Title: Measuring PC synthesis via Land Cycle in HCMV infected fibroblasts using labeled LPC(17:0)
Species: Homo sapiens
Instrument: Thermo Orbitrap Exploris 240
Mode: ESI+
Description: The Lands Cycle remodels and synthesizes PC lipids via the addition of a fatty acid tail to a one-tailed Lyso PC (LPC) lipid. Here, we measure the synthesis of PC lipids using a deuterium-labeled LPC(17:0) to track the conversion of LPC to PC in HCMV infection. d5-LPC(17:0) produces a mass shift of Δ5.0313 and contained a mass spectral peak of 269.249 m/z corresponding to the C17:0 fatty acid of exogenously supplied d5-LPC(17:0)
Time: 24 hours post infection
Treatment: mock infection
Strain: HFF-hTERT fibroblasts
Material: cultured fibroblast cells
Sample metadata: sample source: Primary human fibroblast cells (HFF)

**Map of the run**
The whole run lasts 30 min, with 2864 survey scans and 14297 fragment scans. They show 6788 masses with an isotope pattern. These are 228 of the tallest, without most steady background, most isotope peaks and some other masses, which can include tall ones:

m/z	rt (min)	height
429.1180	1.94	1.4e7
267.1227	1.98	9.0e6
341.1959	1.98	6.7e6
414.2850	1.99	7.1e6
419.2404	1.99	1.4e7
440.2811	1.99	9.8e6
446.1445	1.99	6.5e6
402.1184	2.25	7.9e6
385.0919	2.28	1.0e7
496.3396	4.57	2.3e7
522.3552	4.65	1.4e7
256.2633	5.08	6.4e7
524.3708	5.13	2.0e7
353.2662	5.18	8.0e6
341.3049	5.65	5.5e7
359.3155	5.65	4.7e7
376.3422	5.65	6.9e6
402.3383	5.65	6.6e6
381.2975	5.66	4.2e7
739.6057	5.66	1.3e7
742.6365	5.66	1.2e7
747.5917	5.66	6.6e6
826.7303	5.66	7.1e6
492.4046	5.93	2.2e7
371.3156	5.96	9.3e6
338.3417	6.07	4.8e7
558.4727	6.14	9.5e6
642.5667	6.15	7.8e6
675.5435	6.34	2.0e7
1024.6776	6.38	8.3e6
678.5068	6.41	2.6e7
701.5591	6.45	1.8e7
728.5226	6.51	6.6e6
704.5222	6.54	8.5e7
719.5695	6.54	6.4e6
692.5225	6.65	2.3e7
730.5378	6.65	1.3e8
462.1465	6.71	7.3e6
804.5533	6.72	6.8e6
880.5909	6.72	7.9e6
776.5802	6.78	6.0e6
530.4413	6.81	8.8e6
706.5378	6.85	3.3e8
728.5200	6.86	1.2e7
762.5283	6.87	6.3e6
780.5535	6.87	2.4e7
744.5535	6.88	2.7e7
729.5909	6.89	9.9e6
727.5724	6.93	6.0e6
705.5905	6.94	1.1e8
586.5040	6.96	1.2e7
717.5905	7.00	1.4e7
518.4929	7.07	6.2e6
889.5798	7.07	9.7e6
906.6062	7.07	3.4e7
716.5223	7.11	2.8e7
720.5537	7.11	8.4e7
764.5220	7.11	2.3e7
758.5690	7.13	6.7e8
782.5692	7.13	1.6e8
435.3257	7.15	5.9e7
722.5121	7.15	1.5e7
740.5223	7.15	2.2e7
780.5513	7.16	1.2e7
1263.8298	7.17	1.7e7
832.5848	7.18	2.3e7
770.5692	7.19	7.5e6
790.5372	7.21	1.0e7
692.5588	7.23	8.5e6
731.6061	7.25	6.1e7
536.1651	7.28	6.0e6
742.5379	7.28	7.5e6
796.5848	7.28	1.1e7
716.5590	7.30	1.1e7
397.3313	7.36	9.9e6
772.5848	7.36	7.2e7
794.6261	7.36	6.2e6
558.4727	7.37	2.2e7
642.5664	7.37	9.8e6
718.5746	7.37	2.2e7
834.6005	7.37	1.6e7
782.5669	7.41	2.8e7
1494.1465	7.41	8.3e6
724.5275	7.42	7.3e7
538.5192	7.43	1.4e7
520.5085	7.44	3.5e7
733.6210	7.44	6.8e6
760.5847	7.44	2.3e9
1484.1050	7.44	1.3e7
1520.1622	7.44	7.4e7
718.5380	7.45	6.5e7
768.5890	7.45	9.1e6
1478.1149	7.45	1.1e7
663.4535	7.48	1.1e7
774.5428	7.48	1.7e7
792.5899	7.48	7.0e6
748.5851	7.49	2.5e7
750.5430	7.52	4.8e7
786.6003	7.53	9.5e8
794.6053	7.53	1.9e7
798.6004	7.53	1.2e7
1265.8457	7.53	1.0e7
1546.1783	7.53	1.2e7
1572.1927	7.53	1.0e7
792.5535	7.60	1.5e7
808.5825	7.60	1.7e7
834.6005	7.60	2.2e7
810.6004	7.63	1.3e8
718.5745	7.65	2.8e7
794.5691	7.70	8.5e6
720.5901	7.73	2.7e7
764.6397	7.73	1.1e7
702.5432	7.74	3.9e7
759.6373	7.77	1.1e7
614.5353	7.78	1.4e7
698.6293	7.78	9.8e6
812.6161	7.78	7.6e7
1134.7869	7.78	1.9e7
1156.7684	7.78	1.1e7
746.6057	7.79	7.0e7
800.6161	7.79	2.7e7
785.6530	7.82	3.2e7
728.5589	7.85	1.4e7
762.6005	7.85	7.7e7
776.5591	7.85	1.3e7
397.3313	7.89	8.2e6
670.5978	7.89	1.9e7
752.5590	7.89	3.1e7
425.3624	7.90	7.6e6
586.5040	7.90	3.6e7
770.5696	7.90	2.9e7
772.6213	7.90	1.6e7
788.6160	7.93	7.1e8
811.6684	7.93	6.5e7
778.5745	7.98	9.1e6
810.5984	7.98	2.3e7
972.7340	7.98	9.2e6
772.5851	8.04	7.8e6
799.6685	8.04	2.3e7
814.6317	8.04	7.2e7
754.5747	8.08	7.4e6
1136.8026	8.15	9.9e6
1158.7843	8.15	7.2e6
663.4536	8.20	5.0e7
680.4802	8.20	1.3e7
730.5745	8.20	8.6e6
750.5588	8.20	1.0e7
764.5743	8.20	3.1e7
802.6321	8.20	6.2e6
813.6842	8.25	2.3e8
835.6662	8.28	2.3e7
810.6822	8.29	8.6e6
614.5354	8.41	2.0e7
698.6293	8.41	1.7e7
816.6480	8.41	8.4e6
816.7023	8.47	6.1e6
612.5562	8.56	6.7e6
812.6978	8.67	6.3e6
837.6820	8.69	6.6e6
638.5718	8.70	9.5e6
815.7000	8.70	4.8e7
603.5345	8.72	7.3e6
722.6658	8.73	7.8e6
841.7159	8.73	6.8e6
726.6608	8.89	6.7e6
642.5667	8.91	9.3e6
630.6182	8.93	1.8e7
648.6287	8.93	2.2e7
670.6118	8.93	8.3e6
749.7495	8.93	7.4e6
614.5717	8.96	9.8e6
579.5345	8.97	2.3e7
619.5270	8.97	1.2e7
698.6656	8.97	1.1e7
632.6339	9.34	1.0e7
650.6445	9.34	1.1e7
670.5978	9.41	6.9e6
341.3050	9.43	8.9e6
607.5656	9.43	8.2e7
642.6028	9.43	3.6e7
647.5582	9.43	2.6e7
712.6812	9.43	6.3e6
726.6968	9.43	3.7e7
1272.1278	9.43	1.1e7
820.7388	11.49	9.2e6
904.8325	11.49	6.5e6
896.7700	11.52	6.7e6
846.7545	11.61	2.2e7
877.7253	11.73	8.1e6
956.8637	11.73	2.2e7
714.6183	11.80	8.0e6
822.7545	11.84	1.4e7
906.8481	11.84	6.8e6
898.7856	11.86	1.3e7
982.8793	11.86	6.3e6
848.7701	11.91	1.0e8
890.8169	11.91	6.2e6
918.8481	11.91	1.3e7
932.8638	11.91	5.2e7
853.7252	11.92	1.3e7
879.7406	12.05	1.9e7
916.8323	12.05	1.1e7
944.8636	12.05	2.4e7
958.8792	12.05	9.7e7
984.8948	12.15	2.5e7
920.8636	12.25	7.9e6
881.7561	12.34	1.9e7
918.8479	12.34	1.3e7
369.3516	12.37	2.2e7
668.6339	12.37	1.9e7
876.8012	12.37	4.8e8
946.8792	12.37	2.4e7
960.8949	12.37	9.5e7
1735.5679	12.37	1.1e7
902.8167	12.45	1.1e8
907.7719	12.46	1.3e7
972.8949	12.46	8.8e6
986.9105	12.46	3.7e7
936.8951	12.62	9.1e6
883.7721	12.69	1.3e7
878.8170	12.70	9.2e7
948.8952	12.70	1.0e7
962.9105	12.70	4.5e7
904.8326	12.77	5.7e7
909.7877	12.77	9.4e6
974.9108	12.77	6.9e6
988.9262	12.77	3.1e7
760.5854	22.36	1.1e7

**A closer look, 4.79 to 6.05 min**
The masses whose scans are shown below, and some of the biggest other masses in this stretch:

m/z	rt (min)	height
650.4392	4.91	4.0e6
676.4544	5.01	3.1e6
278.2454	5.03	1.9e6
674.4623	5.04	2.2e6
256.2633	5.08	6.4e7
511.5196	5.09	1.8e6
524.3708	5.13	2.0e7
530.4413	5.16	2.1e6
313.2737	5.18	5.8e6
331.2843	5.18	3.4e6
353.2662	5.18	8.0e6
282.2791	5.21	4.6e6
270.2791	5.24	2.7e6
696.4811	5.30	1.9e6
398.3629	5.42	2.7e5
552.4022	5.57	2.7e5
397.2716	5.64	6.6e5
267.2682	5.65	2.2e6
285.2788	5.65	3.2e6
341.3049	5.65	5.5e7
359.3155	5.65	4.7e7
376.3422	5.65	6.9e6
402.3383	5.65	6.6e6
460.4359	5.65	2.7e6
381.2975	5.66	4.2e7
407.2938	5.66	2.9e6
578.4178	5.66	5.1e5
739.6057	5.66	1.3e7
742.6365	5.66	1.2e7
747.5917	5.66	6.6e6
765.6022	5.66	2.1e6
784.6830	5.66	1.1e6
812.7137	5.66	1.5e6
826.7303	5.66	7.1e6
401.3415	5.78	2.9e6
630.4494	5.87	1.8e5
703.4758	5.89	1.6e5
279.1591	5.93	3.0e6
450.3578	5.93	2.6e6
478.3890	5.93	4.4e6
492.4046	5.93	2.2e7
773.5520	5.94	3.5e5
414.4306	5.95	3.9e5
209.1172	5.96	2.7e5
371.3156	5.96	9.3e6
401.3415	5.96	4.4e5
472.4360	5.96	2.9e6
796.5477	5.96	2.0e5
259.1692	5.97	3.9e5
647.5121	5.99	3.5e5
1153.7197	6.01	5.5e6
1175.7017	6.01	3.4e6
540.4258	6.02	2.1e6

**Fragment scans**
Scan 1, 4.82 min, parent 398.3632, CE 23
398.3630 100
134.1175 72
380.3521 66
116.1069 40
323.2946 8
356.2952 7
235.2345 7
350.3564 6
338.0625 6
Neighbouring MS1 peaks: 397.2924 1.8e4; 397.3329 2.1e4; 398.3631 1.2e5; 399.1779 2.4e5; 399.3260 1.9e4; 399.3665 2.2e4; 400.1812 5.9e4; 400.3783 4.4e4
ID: A weak lead: FA 18:1 amide of diisopropanolamine, C24H47NO3, [M+H]+. Estimated probability 0.62.
Annotated peaks:
- 116.1069: C6H14NO+
- 134.1175: C6H16NO2+
- 323.2946: C21H39O2+
- 380.3521: C24H46NO2+
- 398.3630: C24H48NO3+ precursor

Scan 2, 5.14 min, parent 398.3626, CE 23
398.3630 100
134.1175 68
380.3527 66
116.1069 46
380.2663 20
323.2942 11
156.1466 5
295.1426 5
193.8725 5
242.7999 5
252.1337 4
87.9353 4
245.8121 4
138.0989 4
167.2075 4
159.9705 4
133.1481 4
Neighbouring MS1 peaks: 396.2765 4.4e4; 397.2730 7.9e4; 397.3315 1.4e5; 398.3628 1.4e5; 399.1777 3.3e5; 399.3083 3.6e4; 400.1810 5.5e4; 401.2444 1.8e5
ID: Likely formula C24H47NO3 ([M+H]+, ion C24H48NO3+). Estimated probability 0.82. Likely class: Fatty Acyls. A better scan would help confirm this.
Annotated peaks:
- 116.1069: C6H14NO+
- 134.1175: C6H16NO2+
- 323.2942: C21H39O2+
- 380.3527: C24H46NO2+
- 398.3630: C24H48NO3+ precursor

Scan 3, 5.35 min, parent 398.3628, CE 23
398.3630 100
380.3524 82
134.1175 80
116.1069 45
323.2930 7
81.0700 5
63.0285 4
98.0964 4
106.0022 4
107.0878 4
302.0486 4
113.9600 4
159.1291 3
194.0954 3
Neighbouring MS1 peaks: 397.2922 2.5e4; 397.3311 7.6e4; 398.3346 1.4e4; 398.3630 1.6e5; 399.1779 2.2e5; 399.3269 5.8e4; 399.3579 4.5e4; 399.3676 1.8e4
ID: A weak lead: FA 18:1 amide of diisopropanolamine, C24H47NO3, [M+H]+. Estimated probability 0.62.
Annotated peaks:
- 81.0700: C6H9+
- 98.0964: C6H12N+
- 116.1069: C6H14NO+
- 134.1175: C6H16NO2+
- 380.3524: C24H46NO2+
- 398.3630: C24H48NO3+ precursor

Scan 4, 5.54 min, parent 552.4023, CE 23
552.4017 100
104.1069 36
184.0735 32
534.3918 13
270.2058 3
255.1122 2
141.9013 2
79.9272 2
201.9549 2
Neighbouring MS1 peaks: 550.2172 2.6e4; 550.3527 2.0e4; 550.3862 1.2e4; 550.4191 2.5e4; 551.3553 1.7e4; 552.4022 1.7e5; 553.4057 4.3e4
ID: lysophosphatidylcholine; LPC 20:0; C28H58NO7P; [M+H]+. The spectrum gives chain length, not branching or attachment site.
Annotated peaks:
- 104.1069: C5H14NO+
- 184.0735: C5H15NO4P+
- 270.2058: C15H28NO3+
- 534.3918: C28H57NO6P+
- 552.4017: C28H59NO7P+ precursor

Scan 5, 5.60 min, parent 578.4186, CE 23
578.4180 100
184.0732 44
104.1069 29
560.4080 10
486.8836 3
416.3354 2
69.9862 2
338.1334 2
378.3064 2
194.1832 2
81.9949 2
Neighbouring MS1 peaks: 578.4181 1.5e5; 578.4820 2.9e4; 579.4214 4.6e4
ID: [M+H]+ of LPC 22:1, C30H60NO7P (rule-based lipid annotation). Double-bond position and branching are not determined.
Annotated peaks:
- 104.1069: C5H14NO+
- 184.0732: C5H15NO4P+
- 560.4080: C30H59NO6P+
- 578.4180: C30H61NO7P+ precursor

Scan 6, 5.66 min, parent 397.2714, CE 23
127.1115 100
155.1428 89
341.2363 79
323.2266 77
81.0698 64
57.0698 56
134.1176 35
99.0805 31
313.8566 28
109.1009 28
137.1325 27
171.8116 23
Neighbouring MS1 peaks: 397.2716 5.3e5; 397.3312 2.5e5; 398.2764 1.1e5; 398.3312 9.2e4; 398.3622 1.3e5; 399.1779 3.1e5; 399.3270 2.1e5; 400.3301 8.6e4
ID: Tentative composition C21H42KO4+. This ion alone may not settle the call. Estimated probability 0.71.
Annotated peaks:
- 57.0698: C4H9+
- 81.0698: C6H9+
- 99.0805: C6H11O+
- 109.1009: C8H13+
- 127.1115: C8H15O+
- 137.1325: C10H17+
- 155.1428: C10H19O+

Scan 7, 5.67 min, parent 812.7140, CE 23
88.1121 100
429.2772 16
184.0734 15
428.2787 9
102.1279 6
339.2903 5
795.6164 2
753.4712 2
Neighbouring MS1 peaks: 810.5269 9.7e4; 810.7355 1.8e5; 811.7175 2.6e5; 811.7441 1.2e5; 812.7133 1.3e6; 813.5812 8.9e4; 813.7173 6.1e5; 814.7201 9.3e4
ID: Formula: undetermined. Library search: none.

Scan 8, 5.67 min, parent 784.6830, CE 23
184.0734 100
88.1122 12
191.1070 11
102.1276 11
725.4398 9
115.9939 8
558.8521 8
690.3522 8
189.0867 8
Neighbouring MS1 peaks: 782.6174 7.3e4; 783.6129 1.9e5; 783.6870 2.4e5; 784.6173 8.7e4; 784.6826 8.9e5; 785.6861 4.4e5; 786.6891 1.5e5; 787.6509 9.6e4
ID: Formula: undetermined. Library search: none.

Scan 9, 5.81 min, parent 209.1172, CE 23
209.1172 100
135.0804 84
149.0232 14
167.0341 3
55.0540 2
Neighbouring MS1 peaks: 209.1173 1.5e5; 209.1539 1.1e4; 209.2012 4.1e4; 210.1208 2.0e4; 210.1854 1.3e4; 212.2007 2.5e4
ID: The ion is C12H17O3+. Estimated probability 0.99.
Annotated peaks:
- 135.0804: C9H11O+
- 209.1172: C12H17O3+ precursor

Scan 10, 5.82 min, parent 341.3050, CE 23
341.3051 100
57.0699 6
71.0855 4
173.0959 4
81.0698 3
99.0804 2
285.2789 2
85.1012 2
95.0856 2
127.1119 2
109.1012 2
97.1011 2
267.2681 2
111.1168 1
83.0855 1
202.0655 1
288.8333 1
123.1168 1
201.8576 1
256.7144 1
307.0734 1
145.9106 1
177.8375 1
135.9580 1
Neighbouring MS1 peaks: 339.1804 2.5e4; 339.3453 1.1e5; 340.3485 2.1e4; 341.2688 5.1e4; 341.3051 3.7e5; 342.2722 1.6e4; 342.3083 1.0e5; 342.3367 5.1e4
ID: The ion is C21H41O3+. Estimated probability 0.96.
Annotated peaks:
- 57.0699: C4H9+
- 71.0855: C5H11+
- 81.0698: C6H9+
- 83.0855: C6H11+
- 85.1012: C6H13+
- 95.0856: C7H11+
- 97.1011: C7H13+
- 99.0804: C6H11O+
- 109.1012: C8H13+
- 111.1168: C8H15+
- 123.1168: C9H15+
- 127.1119: C8H15O+
- 267.2681: C18H35O+
- 285.2789: C18H37O2+
- 341.3051: C21H41O3+ precursor

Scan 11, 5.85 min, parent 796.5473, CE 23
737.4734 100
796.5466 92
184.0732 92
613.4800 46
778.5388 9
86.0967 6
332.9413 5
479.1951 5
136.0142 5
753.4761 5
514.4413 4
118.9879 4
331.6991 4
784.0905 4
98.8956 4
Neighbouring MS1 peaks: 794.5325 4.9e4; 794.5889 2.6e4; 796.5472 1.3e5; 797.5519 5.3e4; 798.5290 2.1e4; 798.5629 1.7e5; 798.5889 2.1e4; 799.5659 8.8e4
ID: Tentative composition C42H80NNaO9P+. This ion alone may not settle the call. Estimated probability 0.86.
Annotated peaks:
- 86.0967: C5H12N+
- 136.0142: CH8NNaO3P+
- 737.4734: C39H71NaO9P+
- 796.5466: C42H80NNaO9P+ precursor

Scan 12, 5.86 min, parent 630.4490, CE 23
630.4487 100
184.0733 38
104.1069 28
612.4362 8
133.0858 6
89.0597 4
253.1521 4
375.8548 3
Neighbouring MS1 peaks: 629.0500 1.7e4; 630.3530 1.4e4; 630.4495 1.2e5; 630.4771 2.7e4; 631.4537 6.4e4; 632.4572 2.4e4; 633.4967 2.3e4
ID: A weak lead: LPC 26:3, C34H64NO7P, [M+H]+. Estimated probability 0.85.
Annotated peaks:
- 104.1069: C5H14NO+
- 184.0733: C5H15NO4P+
- 630.4487: C34H65NO7P+ precursor

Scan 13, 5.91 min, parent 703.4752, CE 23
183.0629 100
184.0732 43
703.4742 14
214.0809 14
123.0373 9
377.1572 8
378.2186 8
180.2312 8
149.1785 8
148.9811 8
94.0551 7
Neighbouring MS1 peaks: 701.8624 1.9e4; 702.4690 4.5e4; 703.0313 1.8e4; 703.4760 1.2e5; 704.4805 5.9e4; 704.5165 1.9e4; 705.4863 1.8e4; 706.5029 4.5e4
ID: Ranked ion formulas (unconfirmed): C39H68NaO9+ 0.37. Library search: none.

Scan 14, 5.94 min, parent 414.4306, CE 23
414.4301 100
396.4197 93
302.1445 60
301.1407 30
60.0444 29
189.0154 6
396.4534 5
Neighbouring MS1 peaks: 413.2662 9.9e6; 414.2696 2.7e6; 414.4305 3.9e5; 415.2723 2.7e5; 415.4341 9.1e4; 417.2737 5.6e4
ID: The ion is C26H56NO2+. Estimated probability 0.98.
Candidates for C26H52O2 [M+NH4]+, with the chance of each:
- hexacosanoate, CCCCCCCCCCCCCCCCCCCCCCCCCC(=O)O: 0.18
- none of these: 0.82
Annotated peaks:
- 60.0444: C2H6NO+
- 396.4197: C26H54NO+
- 414.4301: C26H56NO2+ precursor

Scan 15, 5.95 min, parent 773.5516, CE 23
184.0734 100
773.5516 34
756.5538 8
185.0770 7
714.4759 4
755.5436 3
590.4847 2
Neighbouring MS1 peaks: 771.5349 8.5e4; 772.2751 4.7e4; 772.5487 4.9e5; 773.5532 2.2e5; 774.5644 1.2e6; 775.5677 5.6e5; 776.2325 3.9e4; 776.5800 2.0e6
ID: Probably PC 34:3;O, C42H78NO9P, as [M+H]+. What was isolated is the M+1 isotope of that ion. Estimated probability 0.78.

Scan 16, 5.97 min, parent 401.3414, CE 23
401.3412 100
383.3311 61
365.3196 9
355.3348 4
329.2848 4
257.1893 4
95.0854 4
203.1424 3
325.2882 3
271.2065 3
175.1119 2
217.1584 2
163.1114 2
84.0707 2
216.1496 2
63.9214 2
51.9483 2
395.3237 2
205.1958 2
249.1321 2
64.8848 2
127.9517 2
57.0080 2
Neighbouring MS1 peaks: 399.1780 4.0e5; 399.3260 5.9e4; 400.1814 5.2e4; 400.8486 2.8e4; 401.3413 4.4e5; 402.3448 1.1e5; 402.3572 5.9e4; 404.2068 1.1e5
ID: The ion is C27H45O2+. Estimated probability 1.00. Likely class: Steroids and steroid derivatives.
Annotated peaks:
- 95.0854: C7H11+
- 203.1424: C14H19O+
- 257.1893: C18H25O+
- 271.2065: C19H27O+
- 325.2882: C24H37+
- 355.3348: C26H43+
- 365.3196: C27H41+
- 383.3311: C27H43O+
- 401.3412: C27H45O2+ precursor

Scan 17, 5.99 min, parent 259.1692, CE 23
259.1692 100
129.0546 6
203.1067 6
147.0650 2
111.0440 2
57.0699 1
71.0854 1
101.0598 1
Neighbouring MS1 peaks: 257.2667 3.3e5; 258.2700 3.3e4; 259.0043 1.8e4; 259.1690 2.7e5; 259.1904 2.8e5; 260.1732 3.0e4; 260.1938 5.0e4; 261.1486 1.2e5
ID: Precursor loses C4H8 to 203.1067. Formula: undetermined. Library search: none. The spectrum may be mixed.

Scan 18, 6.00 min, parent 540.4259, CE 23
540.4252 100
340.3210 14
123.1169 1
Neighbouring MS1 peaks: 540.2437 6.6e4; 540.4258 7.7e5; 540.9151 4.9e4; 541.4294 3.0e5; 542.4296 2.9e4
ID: Tentative composition C31H58NO6+. Estimated probability 0.88.
Annotated peaks:
- 123.1169: C9H15+
- 340.3210: C21H42NO2+
- 540.4252: C31H58NO6+ precursor

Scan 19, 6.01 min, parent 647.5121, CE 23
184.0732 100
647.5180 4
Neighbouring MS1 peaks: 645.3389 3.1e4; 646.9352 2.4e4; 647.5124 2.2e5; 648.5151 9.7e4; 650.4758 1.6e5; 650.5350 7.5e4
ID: Lipid: SM 30:1;O2 (C35H71N2O6P, [M+H]+). Only the total of carbons and double bonds is known.
Annotated peaks:
- 184.0732: C5H15NO4P+
- 647.5180: C35H72N2O6P+ precursor

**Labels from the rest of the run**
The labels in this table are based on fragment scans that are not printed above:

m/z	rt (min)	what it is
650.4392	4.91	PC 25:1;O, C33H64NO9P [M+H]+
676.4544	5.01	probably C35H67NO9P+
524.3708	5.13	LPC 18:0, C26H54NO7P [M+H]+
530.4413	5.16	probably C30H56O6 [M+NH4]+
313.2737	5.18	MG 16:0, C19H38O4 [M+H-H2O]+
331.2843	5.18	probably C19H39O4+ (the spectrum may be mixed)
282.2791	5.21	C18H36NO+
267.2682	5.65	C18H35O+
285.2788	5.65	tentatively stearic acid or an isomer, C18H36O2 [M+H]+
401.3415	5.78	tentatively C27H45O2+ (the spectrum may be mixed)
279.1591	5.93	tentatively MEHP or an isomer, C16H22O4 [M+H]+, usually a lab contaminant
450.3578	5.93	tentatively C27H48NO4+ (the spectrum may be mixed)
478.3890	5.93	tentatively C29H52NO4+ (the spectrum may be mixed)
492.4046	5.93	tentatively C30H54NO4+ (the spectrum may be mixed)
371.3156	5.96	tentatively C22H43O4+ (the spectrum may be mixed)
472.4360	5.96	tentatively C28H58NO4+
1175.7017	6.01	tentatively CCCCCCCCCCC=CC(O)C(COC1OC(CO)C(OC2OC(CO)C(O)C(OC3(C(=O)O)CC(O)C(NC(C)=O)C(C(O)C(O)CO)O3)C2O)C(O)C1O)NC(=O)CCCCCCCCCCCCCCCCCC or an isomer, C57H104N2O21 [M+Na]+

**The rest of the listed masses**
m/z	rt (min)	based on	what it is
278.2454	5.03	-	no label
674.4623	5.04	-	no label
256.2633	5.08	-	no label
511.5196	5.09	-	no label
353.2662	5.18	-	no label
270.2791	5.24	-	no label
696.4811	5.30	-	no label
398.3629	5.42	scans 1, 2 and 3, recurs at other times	tentatively FA 18:1 amide of diisopropanolamine, C24H47NO3 [M+H]+, usually a lab contaminant (perhaps background, or a peak's tail)
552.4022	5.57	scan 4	LPC 20:0, C28H58NO7P [M+H]+
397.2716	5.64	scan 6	tentatively C21H42KO4+, which with 359.3155, 381.2975 and 376.3422 fits [M+K]+ of C21H42O4
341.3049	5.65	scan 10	C21H41O3+
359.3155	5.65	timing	probably [M+H]+ of the molecule that gives 397.2716 (tentatively C21H42O4)
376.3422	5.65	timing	probably [M+NH4]+ of the molecule that gives 397.2716 (tentatively C21H42O4)
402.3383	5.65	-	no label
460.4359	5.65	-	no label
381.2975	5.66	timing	probably [M+Na]+ of the molecule that gives 397.2716 (tentatively C21H42O4)
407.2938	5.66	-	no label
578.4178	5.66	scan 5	LPC 22:1, C30H60NO7P [M+H]+
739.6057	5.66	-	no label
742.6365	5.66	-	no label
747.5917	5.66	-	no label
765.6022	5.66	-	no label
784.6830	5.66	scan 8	no label
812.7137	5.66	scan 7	no label
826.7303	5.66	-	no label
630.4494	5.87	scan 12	tentatively LPC 26:3, C34H64NO7P [M+H]+
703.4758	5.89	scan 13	no label
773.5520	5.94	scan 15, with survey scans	probably an isotope peak of 772.5486
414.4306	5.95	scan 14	C26H56NO2+
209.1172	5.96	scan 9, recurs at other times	C12H17O3+ (perhaps background, or a peak's tail)
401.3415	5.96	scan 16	C27H45O2+
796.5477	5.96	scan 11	tentatively C42H80NNaO9P+
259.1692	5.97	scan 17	no label
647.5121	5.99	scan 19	SM 30:1;O2, C35H71N2O6P [M+H]+
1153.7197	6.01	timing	probably [M+H]+ of the molecule that gives 1175.7017 (C57H104N2O21)
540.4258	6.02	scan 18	tentatively C31H58NO6+

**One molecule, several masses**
- At 5.64 min, 4 masses probably come from one molecule, C21H42O4: 397.2716 [M+K]+, 359.3155 [M+H]+, 381.2975 [M+Na]+ and 376.3422 [M+NH4]+.
- At 6.01 min, 2 masses probably come from one molecule, tentatively CCCCCCCCCCC=CC(O)C(COC1OC(CO)C(OC2OC(CO)C(O)C(OC3(C(=O)O)CC(O)C(NC(C)=O)C(C(O)C(O)CO)O3)C2O)C(O)C1O)NC(=O)CCCCCCCCCCCCCCCCCC or an isomer (C57H104N2O21): 1175.7017 [M+Na]+ and 1153.7197 [M+H]+.